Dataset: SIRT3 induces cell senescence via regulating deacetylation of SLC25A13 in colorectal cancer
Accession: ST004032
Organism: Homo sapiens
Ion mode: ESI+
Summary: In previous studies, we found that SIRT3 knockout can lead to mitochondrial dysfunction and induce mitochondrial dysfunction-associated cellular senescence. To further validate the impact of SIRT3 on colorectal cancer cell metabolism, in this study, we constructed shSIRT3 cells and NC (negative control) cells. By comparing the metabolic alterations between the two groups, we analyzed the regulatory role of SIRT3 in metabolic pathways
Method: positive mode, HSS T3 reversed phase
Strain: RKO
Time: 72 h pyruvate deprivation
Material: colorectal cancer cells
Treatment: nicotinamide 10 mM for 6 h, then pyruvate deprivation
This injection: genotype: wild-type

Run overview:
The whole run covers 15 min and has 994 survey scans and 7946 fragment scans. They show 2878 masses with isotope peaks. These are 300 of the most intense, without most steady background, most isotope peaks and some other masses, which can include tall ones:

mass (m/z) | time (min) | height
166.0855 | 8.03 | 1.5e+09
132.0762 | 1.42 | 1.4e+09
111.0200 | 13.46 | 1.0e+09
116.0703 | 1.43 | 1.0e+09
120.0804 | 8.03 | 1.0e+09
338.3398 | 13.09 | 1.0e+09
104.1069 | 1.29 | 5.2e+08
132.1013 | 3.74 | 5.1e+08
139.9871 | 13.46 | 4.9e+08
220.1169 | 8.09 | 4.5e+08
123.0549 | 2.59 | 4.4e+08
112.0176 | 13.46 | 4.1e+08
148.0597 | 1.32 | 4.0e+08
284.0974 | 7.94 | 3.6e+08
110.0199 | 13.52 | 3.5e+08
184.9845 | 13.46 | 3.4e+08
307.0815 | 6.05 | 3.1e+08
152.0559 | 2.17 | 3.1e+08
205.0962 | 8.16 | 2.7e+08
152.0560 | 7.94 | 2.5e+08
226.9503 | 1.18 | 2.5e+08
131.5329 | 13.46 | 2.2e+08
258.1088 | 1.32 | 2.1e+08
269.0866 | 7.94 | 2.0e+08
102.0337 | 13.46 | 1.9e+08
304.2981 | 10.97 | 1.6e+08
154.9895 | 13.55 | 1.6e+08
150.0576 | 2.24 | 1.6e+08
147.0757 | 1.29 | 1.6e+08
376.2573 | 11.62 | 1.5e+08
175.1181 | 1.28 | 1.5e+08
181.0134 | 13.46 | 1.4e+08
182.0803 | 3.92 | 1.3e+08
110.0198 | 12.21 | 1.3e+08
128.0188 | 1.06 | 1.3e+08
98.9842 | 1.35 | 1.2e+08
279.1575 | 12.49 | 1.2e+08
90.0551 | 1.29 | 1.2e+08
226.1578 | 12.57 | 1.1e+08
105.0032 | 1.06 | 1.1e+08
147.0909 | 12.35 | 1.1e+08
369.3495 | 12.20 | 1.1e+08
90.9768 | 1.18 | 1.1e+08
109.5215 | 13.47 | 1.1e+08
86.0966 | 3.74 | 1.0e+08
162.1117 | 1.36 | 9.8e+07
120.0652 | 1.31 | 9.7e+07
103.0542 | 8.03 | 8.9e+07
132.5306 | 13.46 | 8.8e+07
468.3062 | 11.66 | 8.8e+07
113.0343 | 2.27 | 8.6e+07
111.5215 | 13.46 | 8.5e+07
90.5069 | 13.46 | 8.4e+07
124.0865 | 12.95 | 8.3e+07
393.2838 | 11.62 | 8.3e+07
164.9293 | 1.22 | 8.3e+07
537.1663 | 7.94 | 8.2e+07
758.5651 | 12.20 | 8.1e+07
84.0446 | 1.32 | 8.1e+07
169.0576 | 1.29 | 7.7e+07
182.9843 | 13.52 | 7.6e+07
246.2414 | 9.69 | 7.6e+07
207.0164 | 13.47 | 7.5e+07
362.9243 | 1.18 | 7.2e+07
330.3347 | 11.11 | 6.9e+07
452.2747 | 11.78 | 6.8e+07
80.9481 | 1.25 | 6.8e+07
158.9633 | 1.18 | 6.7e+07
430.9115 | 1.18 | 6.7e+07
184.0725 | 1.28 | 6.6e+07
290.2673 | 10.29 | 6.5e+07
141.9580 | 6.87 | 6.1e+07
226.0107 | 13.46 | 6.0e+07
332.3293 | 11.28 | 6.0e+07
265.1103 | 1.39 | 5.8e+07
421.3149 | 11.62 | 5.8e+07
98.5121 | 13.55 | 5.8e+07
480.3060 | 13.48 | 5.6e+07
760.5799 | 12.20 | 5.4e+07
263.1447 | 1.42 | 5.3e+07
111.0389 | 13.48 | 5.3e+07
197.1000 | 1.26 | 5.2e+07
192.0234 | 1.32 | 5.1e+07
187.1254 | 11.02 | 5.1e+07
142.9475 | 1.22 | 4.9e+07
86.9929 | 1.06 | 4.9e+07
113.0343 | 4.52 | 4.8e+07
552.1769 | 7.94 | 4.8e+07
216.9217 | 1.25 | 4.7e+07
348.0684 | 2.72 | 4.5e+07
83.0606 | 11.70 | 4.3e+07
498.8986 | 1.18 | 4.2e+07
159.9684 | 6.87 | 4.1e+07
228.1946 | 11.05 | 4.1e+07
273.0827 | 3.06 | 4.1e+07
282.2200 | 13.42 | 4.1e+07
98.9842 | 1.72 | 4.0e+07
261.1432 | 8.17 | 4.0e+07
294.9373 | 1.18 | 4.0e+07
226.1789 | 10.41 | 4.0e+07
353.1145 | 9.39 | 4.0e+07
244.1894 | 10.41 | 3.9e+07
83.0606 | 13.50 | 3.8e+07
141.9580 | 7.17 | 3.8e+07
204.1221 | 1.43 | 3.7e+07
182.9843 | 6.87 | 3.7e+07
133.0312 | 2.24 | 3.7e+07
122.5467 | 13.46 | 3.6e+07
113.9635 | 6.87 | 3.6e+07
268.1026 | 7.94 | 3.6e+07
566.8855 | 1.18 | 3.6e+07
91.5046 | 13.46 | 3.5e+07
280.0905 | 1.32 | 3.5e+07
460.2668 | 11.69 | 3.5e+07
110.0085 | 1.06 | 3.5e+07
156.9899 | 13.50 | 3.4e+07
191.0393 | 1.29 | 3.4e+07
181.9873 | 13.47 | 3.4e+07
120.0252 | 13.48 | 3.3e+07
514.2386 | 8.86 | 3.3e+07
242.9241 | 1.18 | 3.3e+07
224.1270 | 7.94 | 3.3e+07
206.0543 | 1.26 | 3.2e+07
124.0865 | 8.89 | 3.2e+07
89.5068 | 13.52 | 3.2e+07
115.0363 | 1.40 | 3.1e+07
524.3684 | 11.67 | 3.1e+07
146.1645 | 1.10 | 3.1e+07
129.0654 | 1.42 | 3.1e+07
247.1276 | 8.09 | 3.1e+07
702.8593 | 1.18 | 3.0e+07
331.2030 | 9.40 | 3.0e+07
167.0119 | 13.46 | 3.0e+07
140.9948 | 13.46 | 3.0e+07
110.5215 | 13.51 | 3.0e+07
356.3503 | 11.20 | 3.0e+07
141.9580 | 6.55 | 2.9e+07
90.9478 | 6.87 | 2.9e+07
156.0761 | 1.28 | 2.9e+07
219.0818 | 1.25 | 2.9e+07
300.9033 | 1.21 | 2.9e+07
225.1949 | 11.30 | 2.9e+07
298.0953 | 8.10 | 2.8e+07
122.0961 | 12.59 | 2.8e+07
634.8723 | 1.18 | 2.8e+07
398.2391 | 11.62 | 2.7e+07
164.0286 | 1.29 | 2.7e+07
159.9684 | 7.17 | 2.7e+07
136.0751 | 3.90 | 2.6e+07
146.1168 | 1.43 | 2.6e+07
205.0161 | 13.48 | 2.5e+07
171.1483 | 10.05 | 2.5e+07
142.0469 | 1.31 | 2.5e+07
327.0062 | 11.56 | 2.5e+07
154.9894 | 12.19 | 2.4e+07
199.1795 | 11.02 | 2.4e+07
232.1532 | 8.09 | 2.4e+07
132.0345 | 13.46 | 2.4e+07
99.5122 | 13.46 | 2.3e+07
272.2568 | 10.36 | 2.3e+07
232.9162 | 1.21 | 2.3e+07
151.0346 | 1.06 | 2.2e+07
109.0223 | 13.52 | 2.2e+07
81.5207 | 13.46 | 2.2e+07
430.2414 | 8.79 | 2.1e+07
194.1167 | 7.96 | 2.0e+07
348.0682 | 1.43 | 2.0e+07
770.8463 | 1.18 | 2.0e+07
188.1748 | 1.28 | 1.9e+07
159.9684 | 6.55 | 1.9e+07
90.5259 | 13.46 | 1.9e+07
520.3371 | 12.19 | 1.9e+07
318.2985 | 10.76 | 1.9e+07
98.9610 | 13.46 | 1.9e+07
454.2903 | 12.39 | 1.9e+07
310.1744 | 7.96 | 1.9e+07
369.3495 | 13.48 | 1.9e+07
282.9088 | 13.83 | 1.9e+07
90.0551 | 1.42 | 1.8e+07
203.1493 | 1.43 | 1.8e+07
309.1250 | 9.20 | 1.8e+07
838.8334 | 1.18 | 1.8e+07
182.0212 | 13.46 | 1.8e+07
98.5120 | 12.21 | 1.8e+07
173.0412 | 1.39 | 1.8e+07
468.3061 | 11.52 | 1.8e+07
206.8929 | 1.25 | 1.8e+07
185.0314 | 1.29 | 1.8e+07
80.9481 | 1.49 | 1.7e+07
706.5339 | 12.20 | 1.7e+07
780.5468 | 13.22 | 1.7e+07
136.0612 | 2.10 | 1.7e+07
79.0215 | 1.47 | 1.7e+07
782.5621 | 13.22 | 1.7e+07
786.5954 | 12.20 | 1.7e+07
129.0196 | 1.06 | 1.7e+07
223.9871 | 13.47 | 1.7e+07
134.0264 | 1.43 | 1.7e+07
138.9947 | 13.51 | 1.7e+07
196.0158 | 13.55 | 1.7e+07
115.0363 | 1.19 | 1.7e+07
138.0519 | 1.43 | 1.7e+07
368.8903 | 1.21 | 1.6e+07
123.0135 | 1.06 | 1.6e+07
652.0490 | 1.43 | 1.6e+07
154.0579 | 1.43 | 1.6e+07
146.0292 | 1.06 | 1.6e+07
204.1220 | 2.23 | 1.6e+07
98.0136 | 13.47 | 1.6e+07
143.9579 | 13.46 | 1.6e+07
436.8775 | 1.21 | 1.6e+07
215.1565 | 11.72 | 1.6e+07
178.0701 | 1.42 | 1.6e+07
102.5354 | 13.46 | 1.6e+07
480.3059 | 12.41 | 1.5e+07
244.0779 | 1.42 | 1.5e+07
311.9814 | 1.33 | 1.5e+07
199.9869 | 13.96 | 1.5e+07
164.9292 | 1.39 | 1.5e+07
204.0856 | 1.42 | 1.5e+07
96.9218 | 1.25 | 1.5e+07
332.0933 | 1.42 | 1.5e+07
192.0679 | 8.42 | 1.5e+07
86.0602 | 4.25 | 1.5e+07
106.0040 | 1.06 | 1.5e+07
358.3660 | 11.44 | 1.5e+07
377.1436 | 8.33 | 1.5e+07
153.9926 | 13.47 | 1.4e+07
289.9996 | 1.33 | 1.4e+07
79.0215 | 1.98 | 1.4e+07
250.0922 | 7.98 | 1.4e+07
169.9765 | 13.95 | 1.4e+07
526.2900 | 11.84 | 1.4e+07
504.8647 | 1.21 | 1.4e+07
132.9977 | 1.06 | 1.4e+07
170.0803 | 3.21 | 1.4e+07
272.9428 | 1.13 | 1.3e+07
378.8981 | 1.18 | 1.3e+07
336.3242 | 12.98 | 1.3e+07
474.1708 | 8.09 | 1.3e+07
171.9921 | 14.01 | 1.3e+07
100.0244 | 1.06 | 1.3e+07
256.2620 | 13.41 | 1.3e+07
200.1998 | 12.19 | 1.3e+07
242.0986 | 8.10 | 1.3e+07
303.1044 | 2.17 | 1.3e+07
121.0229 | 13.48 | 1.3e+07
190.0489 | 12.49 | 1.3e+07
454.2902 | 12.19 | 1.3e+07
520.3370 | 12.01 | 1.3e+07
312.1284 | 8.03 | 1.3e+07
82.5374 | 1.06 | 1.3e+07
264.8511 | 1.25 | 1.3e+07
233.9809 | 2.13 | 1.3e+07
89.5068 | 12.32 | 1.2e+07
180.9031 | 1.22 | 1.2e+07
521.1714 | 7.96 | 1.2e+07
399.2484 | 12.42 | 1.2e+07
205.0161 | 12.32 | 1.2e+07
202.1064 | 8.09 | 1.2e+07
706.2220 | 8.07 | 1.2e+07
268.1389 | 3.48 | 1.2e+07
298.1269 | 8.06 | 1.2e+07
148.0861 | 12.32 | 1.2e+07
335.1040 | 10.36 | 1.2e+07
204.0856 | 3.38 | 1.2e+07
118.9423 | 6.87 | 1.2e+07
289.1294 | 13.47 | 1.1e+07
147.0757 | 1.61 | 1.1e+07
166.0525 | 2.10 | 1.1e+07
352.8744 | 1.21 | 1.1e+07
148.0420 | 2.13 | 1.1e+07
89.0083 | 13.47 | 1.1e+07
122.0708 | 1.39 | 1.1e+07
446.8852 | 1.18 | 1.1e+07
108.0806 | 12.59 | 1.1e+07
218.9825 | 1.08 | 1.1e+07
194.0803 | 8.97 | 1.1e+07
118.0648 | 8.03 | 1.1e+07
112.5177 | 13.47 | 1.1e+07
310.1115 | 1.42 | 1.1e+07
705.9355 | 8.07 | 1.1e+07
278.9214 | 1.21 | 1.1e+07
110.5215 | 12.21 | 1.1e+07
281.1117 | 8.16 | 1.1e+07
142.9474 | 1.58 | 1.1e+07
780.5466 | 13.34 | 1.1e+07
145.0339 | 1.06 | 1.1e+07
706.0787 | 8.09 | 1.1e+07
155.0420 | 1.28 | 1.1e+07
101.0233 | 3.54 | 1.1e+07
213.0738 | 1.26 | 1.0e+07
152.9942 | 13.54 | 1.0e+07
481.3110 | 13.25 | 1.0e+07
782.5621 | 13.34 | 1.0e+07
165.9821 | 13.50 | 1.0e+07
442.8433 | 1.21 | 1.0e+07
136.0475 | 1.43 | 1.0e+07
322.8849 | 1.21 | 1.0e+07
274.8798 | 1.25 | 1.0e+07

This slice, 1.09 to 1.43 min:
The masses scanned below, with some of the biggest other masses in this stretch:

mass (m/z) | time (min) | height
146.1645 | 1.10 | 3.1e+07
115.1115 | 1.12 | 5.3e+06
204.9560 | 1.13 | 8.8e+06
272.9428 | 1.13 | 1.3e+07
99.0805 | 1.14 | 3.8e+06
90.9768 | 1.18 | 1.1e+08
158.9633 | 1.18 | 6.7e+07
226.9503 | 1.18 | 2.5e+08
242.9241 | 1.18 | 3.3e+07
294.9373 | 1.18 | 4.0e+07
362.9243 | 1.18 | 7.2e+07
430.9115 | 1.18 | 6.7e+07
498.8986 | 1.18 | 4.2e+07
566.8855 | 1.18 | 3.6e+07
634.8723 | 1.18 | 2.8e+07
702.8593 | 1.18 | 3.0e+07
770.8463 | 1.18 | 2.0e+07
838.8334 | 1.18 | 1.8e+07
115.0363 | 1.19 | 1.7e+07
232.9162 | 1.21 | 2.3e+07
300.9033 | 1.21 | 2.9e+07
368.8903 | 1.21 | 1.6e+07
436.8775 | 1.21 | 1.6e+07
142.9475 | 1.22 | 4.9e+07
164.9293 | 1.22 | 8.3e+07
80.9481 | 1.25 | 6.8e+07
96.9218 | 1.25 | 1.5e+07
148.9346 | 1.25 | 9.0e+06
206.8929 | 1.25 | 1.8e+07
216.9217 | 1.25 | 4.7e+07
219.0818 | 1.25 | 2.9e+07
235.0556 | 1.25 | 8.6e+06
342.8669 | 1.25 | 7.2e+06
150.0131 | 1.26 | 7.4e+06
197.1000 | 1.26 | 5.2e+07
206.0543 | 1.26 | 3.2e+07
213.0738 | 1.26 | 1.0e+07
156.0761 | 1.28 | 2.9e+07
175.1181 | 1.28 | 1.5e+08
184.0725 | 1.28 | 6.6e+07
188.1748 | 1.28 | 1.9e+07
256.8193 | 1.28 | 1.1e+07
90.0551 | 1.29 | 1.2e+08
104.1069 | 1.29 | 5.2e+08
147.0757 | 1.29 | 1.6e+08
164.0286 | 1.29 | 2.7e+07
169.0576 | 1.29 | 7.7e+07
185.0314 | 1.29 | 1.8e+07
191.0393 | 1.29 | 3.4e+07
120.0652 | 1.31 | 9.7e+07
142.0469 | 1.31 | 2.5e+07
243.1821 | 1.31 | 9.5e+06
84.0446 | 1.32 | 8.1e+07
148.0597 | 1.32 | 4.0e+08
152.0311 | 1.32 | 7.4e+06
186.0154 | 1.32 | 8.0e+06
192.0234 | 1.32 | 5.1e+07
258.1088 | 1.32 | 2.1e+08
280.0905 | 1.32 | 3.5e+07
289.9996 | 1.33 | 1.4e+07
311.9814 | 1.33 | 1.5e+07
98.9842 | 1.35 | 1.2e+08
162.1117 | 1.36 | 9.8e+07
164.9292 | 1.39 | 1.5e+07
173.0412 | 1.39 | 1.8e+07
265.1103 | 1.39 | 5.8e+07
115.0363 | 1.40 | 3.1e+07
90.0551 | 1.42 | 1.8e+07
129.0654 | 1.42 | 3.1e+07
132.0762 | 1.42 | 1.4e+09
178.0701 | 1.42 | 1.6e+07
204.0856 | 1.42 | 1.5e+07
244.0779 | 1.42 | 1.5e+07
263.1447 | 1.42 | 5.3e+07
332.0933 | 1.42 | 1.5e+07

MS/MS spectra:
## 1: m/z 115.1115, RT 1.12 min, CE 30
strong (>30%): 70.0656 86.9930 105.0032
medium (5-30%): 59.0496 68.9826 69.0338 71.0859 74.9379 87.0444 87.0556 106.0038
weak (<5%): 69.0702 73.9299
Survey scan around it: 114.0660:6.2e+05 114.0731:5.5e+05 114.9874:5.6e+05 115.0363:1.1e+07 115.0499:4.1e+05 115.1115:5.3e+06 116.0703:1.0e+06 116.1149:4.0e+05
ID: Fragments with one fitting formula: 71.0859 C5H11+, 59.0496 C3H7O+. No formula scored well. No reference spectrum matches. The spectrum may be mixed.

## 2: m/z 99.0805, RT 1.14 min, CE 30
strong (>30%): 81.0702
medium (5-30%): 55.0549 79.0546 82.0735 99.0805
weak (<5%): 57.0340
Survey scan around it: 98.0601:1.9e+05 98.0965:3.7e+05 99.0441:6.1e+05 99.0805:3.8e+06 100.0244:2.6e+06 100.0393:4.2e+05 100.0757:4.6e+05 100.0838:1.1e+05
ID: Neutral losses: H2O to 81.0702. Fragments with one fitting formula: 81.0702 C6H9+. No formula scored well. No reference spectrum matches.

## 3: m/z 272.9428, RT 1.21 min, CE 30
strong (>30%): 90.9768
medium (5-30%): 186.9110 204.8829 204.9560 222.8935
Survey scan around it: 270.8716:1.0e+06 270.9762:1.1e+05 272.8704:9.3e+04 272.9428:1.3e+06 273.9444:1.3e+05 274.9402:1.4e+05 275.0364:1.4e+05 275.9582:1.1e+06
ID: Likely inorganic or metal-containing ion. Estimated probability 0.80.

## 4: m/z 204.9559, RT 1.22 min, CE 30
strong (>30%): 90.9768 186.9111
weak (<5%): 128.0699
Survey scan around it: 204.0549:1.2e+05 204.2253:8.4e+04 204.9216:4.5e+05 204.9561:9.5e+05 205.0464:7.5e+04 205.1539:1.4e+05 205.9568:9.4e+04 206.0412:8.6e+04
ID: Likely inorganic or metal-containing ion. Estimated probability 0.65.

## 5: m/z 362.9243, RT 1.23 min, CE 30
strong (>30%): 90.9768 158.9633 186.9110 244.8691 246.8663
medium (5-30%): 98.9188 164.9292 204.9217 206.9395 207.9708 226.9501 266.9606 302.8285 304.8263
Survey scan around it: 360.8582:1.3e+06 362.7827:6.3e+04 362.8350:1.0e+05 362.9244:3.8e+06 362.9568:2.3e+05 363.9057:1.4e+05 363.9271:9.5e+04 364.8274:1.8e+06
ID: Likely salt cluster ion. Estimated probability 0.80.

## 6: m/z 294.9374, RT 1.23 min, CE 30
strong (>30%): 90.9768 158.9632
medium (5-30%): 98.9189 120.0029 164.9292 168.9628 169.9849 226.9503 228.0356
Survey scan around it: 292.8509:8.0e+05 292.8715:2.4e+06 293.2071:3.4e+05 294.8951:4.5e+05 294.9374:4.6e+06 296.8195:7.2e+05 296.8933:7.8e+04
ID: Likely salt cluster ion. Estimated probability 0.97.

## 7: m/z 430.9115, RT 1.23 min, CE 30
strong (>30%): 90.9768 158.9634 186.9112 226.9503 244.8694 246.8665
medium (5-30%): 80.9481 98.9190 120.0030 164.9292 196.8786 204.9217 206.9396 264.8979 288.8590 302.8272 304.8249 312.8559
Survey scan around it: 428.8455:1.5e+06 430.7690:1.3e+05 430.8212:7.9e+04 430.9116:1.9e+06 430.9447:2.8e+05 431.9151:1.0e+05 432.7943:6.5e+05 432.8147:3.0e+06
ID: Likely salt cluster ion. Estimated probability 0.80.

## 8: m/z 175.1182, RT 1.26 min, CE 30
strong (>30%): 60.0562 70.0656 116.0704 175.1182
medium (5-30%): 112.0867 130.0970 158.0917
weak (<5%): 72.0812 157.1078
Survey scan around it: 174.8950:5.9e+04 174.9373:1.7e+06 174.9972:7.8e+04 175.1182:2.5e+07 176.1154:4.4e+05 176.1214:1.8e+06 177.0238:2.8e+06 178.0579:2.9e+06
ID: [M+H]+ of C6H14N4O2; best candidate, uncertain: Arginine, NC(N)=NCCCC(N)C(=O)O. Estimated probability 0.70.
Assigned peaks: 70.0656 = C4H8N+ (loss of C2H7N3O2); 72.0812 = C4H10N+ (loss of C2H5N3O2); 112.0867 = C5H10N3+ (loss of CH5NO2); 116.0704 = C5H10NO2+ (loss of CH5N3); 130.0970 = C5H12N3O+ (loss of CH3NO); 157.1078 = C6H13N4O+ (loss of H2O); 158.0917 = C6H12N3O2+ (loss of NH3); 175.1182 = C6H15N4O2+ precursor
Ranked candidates for C6H14N4O2 [M+H]+: Arginine, NC(N)=NCCCC(N)C(=O)O: 70%; not listed: 30%

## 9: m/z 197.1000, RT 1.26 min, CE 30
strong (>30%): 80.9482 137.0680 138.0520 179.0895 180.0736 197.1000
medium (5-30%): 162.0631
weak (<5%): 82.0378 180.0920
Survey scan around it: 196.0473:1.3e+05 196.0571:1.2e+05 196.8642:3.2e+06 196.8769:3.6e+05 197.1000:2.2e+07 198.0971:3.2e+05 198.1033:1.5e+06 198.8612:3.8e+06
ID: Appears at about the same time as scan 8, and the two masses fit one molecule, C6H14N4O2, as [M+H]+ there and [M+Na]+ here. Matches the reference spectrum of Arginine. Formula C6H14N4O2, ion [M+Na]+, structure N=C(N)NCCCC(N)C(=O)O.
Assigned peaks: 137.0680 = C5H10N2NaO+ (loss of CH4N2O); 138.0520 = C5H9NNaO2+ (loss of CH5N3); 179.0895 = C6H12N4NaO+ (loss of H2O); 180.0736 = C6H11N3NaO2+ (loss of NH3); 197.1000 = C6H14N4NaO2+ precursor

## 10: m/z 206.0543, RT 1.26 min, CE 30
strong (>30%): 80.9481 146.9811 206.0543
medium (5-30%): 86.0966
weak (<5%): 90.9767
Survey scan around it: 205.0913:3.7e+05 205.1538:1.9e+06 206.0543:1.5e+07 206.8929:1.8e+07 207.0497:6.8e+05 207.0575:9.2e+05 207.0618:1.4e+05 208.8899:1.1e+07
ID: [M+Na]+ of C5H14NO4P, probably Phosphocholine, C[N+](C)(C)CCOP(=O)([O-])O. Estimated probability 0.73.
Assigned peaks: 86.0966 = C5H12N+ (loss of H2NaO4P); 146.9811 = C2H5NaO4P+ (loss of C3H9N); 206.0543 = C5H14NNaO4P+ precursor
Ranked candidates for C5H14NO4P [M+Na]+: Phosphocholine, C[N+](C)(C)CCOP(=O)([O-])O: 73%; not listed: 27%

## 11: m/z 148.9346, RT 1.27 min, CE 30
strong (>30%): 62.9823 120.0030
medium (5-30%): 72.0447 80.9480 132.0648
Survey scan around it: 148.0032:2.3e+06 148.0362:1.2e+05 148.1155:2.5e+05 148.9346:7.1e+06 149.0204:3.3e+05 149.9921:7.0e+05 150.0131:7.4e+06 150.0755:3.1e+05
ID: Reads as salt cluster ion (CHO2ClNa3+). Estimated probability 0.97.

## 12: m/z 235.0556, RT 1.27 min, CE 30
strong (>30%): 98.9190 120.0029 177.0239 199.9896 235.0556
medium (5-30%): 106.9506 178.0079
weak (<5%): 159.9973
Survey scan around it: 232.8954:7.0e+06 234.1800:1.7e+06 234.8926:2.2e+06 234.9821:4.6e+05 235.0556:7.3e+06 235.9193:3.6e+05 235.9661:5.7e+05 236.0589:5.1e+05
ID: Composition C6H13KN4NaO2+; not identified further. Another ion of the same compound would help confirm this. Some main peaks are unassigned, so the spectrum may be mixed.

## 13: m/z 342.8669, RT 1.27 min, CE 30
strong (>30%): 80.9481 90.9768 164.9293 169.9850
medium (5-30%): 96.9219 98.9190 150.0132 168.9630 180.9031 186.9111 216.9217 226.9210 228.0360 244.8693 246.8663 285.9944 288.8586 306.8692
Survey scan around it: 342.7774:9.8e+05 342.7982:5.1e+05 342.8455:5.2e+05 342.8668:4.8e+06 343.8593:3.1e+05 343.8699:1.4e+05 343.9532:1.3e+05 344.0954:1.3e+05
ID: Likely inorganic or metal-containing ion. Estimated probability 0.80.

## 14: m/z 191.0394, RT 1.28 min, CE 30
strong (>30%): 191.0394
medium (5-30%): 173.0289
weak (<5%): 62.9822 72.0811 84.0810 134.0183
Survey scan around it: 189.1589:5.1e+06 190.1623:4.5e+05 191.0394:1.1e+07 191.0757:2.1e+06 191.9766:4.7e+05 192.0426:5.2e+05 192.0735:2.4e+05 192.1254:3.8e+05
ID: Neutral losses: H2O to 173.0289. No formula scored well. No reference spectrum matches.

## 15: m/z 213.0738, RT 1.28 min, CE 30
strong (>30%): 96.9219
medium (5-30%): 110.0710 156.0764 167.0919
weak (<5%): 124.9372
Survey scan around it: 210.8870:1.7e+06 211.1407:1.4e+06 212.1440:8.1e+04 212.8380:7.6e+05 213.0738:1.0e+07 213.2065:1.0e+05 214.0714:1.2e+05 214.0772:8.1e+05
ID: Elutes with scan 9, and the two masses fit one molecule, C6H14N4O2, as [M+Na]+ there and [M+K]+ here. So this ion is probably C6H14KN4O2+.

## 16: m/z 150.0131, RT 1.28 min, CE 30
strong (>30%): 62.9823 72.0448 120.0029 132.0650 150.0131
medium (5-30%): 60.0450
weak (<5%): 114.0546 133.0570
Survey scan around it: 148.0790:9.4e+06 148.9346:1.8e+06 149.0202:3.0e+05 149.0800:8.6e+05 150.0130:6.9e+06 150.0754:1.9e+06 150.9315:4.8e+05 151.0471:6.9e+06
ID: Neutral losses: CH2O to 120.0029. No formula scored well. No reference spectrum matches.

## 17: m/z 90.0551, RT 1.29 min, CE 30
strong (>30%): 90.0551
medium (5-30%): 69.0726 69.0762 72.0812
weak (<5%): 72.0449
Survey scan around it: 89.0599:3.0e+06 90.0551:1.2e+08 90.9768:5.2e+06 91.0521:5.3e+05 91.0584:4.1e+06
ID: Composition C3H8NO2+; not identified further.

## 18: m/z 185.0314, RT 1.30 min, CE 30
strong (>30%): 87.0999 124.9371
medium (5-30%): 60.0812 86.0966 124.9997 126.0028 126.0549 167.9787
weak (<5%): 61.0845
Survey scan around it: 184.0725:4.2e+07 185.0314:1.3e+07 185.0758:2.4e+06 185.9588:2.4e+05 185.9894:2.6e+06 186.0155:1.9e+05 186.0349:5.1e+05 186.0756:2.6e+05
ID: Composition C5H10KN2O3+; not identified further. Another ion of the same compound would help confirm this.

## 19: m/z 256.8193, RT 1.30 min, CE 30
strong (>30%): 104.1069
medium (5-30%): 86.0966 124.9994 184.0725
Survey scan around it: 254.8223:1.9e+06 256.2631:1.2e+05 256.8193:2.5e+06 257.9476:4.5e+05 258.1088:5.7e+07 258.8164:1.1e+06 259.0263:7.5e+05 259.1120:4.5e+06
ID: No formula scored well. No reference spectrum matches.

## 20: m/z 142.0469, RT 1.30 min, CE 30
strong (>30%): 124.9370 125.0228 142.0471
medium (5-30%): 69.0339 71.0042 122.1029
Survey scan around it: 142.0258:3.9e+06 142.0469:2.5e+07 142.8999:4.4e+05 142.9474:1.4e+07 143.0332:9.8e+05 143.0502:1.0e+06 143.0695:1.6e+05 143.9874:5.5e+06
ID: Composition C4H9NNaO3+; not identified further. Another ion of the same compound would help confirm this.

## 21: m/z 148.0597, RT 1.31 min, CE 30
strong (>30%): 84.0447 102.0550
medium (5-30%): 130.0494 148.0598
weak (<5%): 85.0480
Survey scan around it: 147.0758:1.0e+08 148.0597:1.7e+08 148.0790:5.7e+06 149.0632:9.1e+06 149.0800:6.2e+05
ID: C5H9NO4, seen as [M+H]+. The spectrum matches glutamic acid, NC(CCC(=O)O)C(=O)O (MSI level 2).
Assigned peaks: 84.0447 = C4H6NO+ (loss of CH2O2 + H2O); 102.0550 = C4H8NO2+ (loss of CH2O2); 130.0494 = C5H8NO3+ (loss of H2O); 148.0598 = C5H10NO4+ precursor

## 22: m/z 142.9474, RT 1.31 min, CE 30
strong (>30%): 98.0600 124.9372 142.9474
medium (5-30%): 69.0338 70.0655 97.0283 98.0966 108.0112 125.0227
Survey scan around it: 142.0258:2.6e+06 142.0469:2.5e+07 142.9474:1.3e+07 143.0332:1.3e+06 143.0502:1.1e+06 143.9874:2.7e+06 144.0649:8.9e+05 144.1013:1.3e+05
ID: Neutral losses: H2O to 124.9372. No formula scored well. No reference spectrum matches.

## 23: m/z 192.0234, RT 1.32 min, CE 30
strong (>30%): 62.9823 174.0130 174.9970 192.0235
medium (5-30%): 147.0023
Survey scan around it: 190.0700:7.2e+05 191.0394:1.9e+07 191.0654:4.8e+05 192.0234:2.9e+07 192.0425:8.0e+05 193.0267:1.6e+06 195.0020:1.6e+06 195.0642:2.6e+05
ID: Appears at about the same time as scan 21, and together they fit one molecule, C5H9NO4, as [M+H]+ there and [M+2Na-H]+ here. Without that clue: Neutral losses: NH3 to 174.9970, H2O to 174.0130, CH3NO to 147.0023, C5H7NO3 to 62.9823. No formula scored well. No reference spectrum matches.

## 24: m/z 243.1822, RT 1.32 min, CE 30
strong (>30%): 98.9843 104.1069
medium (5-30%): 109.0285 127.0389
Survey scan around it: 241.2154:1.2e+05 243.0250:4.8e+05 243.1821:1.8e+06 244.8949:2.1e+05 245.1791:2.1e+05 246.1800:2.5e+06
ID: Fragments with one fitting formula: 104.1069 C5H14NO+. Possible markers: 104.1069 (choline). No formula scored well. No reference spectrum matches.

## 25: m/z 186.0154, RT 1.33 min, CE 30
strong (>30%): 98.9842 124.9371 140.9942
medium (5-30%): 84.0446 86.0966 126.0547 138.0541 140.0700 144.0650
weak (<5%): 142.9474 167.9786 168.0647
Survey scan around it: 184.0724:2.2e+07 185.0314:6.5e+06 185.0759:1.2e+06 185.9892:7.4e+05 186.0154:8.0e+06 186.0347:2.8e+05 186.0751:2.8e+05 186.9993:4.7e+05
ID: Elutes with scan 21, and together they fit one molecule, C5H9NO4, as [M+H]+ there and [M+K]+ here. So this ion is probably C5H9KNO4+.

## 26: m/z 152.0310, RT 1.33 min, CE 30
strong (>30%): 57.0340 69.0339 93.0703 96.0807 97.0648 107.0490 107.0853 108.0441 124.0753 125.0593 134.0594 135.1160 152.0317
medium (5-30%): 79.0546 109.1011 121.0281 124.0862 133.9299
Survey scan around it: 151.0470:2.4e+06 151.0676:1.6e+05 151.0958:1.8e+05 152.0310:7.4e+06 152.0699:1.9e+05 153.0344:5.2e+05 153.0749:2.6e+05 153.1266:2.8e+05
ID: Composition C5H7NNaO3+; not identified further. Another ion of the same compound would help confirm this.

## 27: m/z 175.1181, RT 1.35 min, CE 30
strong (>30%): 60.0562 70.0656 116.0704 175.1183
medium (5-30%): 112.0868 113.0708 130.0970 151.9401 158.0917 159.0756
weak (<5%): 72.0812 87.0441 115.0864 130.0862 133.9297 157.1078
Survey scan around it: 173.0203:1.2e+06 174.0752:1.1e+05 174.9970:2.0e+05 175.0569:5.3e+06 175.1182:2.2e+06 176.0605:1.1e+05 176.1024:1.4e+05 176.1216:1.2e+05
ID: Appears at about the same time as scan 9, and the two masses fit one molecule, C6H14N4O2, as [M+Na]+ there and [M+H]+ here. [M+H]+ of C6H14N4O2; best candidate, uncertain: Arginine, NC(N)=NCCCC(N)C(=O)O. Estimated probability 0.67. The spectrum may be mixed.
Assigned peaks: 70.0656 = C4H8N+ (loss of C2H7N3O2); 72.0812 = C4H10N+ (loss of C2H5N3O2); 87.0441 = C4H7O2+ (loss of C2H8N4); 112.0868 = C5H10N3+ (loss of CH5NO2); 113.0708 = C5H9N2O+ (loss of CH6N2O); 115.0864 = C5H11N2O+ (loss of CH4N2O); 116.0704 = C5H10NO2+ (loss of CH5N3); 130.0970 = C5H12N3O+ (loss of CH3NO); 157.1078 = C6H13N4O+ (loss of H2O); 158.0917 = C6H12N3O2+ (loss of NH3); 175.1183 = C6H15N4O2+ precursor
Ranked candidates for C6H14N4O2 [M+H]+: Arginine, NC(N)=NCCCC(N)C(=O)O: 67%; not listed: 33%

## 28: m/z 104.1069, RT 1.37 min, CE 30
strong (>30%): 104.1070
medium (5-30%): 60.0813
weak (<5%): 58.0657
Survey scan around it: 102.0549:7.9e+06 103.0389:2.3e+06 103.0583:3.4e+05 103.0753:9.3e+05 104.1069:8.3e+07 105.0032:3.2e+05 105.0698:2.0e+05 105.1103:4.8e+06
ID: [M]+ of C5H14NO; best candidate, uncertain: Choline, C[N+](C)(C)CCO. Estimated probability 0.69.
Assigned peaks: 58.0657 = C3H8N+ (loss of C2H6O); 60.0813 = C3H10N+ (loss of C2H4O); 104.1070 = C5H14NO+ precursor
Ranked candidates for C5H14NO [M]+: Choline, C[N+](C)(C)CCO: 69%; not listed: 31%

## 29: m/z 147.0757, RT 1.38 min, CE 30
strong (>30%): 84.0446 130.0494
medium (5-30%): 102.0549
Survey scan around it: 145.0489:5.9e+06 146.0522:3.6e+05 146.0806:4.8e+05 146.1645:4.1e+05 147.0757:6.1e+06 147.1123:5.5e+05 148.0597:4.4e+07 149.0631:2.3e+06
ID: Appears at about the same time as scan 18, and together they fit one molecule, C5H10N2O3, as [M+K]+ there and [M+H]+ here. [M+H]+ of C5H10N2O3; a weak lead is Glutamine, NC(=O)CCC(N)C(=O)O or something close to it. Estimated probability 0.56.
Assigned peaks: 84.0446 = C4H6NO+ (loss of CH5NO2); 102.0549 = C4H8NO2+ (loss of CH3NO); 130.0494 = C5H8NO3+ (loss of NH3)
Ranked candidates for C5H10N2O3 [M+H]+: Glutamine, NC(=O)CCC(N)C(=O)O: 46%; not listed: 54%

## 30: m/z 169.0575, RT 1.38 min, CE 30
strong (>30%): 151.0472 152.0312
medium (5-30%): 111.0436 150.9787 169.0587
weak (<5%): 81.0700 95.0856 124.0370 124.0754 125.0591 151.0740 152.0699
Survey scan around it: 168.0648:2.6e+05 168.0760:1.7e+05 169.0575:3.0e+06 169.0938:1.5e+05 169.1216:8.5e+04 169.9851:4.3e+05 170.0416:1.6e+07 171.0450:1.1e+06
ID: Comes out with scan 29, and the two masses fit one molecule, C5H10N2O3, as [M+H]+ there and [M+Na]+ here. [M+Na]+ of C5H10N2O3; best candidate, uncertain: Glutamine, NC(=O)CCC(N)C(=O)O. Estimated probability 0.52.
Assigned peaks: 124.0370 = C4H7NNaO2+ (loss of CH3NO); 151.0472 = C5H8N2NaO2+ (loss of H2O); 152.0312 = C5H7NNaO3+ (loss of NH3); 169.0587 = C5H10N2NaO3+ precursor
Ranked candidates for C5H10N2O3 [M+Na]+: Glutamine, NC(=O)CCC(N)C(=O)O: 52%; Isoglutamine, NC(=O)C(N)CCC(=O)O: 5%; 4-amino-4-formamidobutanoic acid, NC(CCC(=O)O)NC=O: 4%; not listed: 39%

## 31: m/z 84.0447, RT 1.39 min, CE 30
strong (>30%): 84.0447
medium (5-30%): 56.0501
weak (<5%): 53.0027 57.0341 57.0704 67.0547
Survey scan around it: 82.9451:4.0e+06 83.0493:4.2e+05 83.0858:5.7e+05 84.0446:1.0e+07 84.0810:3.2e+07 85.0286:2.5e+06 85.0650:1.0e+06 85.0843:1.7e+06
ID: Appears at about the same time as scan 21, whose fragments include this mass, so it may be a piece broken off in the ion source. From this scan alone: Likely formula C4H5NO ([M+H]+, ion C4H6NO+). Estimated probability 0.75. The spectrum may be mixed.
Assigned peaks: 53.0027 = C3HO+ (loss of CH5N); 56.0501 = C3H6N+ (loss of CO); 57.0341 = C3H5O+ (loss of HCN); 84.0447 = C4H6NO+ precursor

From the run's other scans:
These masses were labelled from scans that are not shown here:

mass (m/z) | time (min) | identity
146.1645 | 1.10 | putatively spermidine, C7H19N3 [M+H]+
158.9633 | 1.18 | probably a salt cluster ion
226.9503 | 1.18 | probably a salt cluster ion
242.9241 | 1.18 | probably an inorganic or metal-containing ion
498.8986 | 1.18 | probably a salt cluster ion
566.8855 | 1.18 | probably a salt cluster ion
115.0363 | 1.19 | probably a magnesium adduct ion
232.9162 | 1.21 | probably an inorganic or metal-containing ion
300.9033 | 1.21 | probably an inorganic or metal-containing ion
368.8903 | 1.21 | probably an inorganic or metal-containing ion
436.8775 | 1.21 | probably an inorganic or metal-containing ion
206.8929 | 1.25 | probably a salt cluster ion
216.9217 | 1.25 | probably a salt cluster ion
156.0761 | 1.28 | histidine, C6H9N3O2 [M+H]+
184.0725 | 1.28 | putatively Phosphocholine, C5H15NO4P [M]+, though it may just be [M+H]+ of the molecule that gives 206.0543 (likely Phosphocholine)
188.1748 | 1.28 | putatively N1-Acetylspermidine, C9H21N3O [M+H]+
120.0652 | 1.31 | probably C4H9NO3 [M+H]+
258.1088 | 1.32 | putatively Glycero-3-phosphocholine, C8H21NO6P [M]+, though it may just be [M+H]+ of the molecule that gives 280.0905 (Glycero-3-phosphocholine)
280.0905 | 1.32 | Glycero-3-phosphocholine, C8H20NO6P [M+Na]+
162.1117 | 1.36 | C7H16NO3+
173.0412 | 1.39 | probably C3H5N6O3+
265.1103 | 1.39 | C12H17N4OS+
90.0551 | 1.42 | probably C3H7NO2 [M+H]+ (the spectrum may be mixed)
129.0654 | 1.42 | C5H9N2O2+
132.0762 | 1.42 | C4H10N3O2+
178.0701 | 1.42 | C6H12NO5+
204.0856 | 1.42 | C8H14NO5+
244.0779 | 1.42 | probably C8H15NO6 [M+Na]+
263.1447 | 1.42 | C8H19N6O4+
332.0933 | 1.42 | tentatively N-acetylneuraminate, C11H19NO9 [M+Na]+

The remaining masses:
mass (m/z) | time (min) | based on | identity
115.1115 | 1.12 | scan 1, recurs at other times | no label (perhaps background, or a peak's tail)
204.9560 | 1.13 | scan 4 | probably an inorganic or metal-containing ion
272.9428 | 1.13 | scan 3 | probably an inorganic or metal-containing ion
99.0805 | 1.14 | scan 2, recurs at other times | no label (perhaps background, or a peak's tail)
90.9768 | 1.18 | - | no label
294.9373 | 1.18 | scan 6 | probably a salt cluster ion
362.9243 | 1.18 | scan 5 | probably a salt cluster ion
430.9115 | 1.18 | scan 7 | probably a salt cluster ion
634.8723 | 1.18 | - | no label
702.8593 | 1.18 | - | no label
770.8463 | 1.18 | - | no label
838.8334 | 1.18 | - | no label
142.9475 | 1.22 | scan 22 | no label
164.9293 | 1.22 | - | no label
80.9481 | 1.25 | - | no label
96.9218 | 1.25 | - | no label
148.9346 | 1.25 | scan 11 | probably a salt cluster ion
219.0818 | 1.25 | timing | probably [M+2Na-H]+ of the molecule that gives 197.1000 (putatively Arginine)
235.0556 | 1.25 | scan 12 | probably C6H13KN4NaO2+ (the spectrum may be mixed)
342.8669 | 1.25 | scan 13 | probably an inorganic or metal-containing ion
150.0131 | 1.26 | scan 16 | no label
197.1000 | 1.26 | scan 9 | putatively Arginine, C6H14N4O2 [M+Na]+
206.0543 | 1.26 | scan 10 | likely Phosphocholine, C5H14NO4P [M+Na]+
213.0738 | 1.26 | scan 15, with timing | probably [M+K]+ of the molecule that gives 197.1000 (putatively Arginine)
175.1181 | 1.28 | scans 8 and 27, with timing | probably [M+H]+ of the molecule that gives 197.1000 (putatively Arginine)
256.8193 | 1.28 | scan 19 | no label
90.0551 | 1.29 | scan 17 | probably C3H8NO2+
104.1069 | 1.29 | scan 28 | tentatively Choline, C5H14NO [M]+
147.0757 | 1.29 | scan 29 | tentatively Glutamine or an isomer, C5H10N2O3 [M+H]+
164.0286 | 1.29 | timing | probably [M+2Na-H]+ of the molecule that gives 120.0652 (C4H9NO3)
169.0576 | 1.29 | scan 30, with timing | probably [M+Na]+ of the molecule that gives 147.0757 (tentatively Glutamine or an isomer)
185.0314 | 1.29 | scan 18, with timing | probably [M+K]+ of the molecule that gives 147.0757 (tentatively Glutamine or an isomer)
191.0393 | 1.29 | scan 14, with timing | probably [M+2Na-H]+ of the molecule that gives 147.0757 (tentatively Glutamine or an isomer)
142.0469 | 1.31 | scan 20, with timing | probably [M+Na]+ of the molecule that gives 120.0652 (C4H9NO3)
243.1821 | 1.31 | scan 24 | no label
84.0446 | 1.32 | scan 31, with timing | C4H6NO+, probably an in-source fragment of the molecule that gives 148.0597 (putatively glutamic acid)
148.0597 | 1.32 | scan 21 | putatively glutamic acid, C5H9NO4 [M+H]+
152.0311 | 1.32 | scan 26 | probably C5H7NNaO3+
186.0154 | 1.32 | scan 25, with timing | probably [M+K]+ of the molecule that gives 148.0597 (putatively glutamic acid)
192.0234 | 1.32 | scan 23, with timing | probably [M+2Na-H]+ of the molecule that gives 148.0597 (putatively glutamic acid)
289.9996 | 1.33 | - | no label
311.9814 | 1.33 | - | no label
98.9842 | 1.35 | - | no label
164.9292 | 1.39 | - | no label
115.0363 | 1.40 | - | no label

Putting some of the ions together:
- At 1.26 min, 4 masses probably come from one molecule, putatively Arginine (C6H14N4O2): 197.1000 [M+Na]+, 175.1181 [M+H]+, 213.0738 [M+K]+ and 219.0818 [M+2Na-H]+.
- At 1.29 min, 4 masses probably come from one molecule, tentatively Glutamine or an isomer (C5H10N2O3): 147.0757 [M+H]+, 169.0576 [M+Na]+, 185.0314 [M+K]+ and 191.0393 [M+2Na-H]+.
- At 1.31 min, 3 masses probably come from one molecule, C4H9NO3: 120.0652 [M+H]+, 142.0469 [M+Na]+ and 164.0286 [M+2Na-H]+.
- At 1.32 min, 4 masses probably come from one molecule, putatively glutamic acid (C5H9NO4): 148.0597 [M+H]+, 186.0154 [M+K]+, 192.0234 [M+2Na-H]+ and 84.0446 fragment.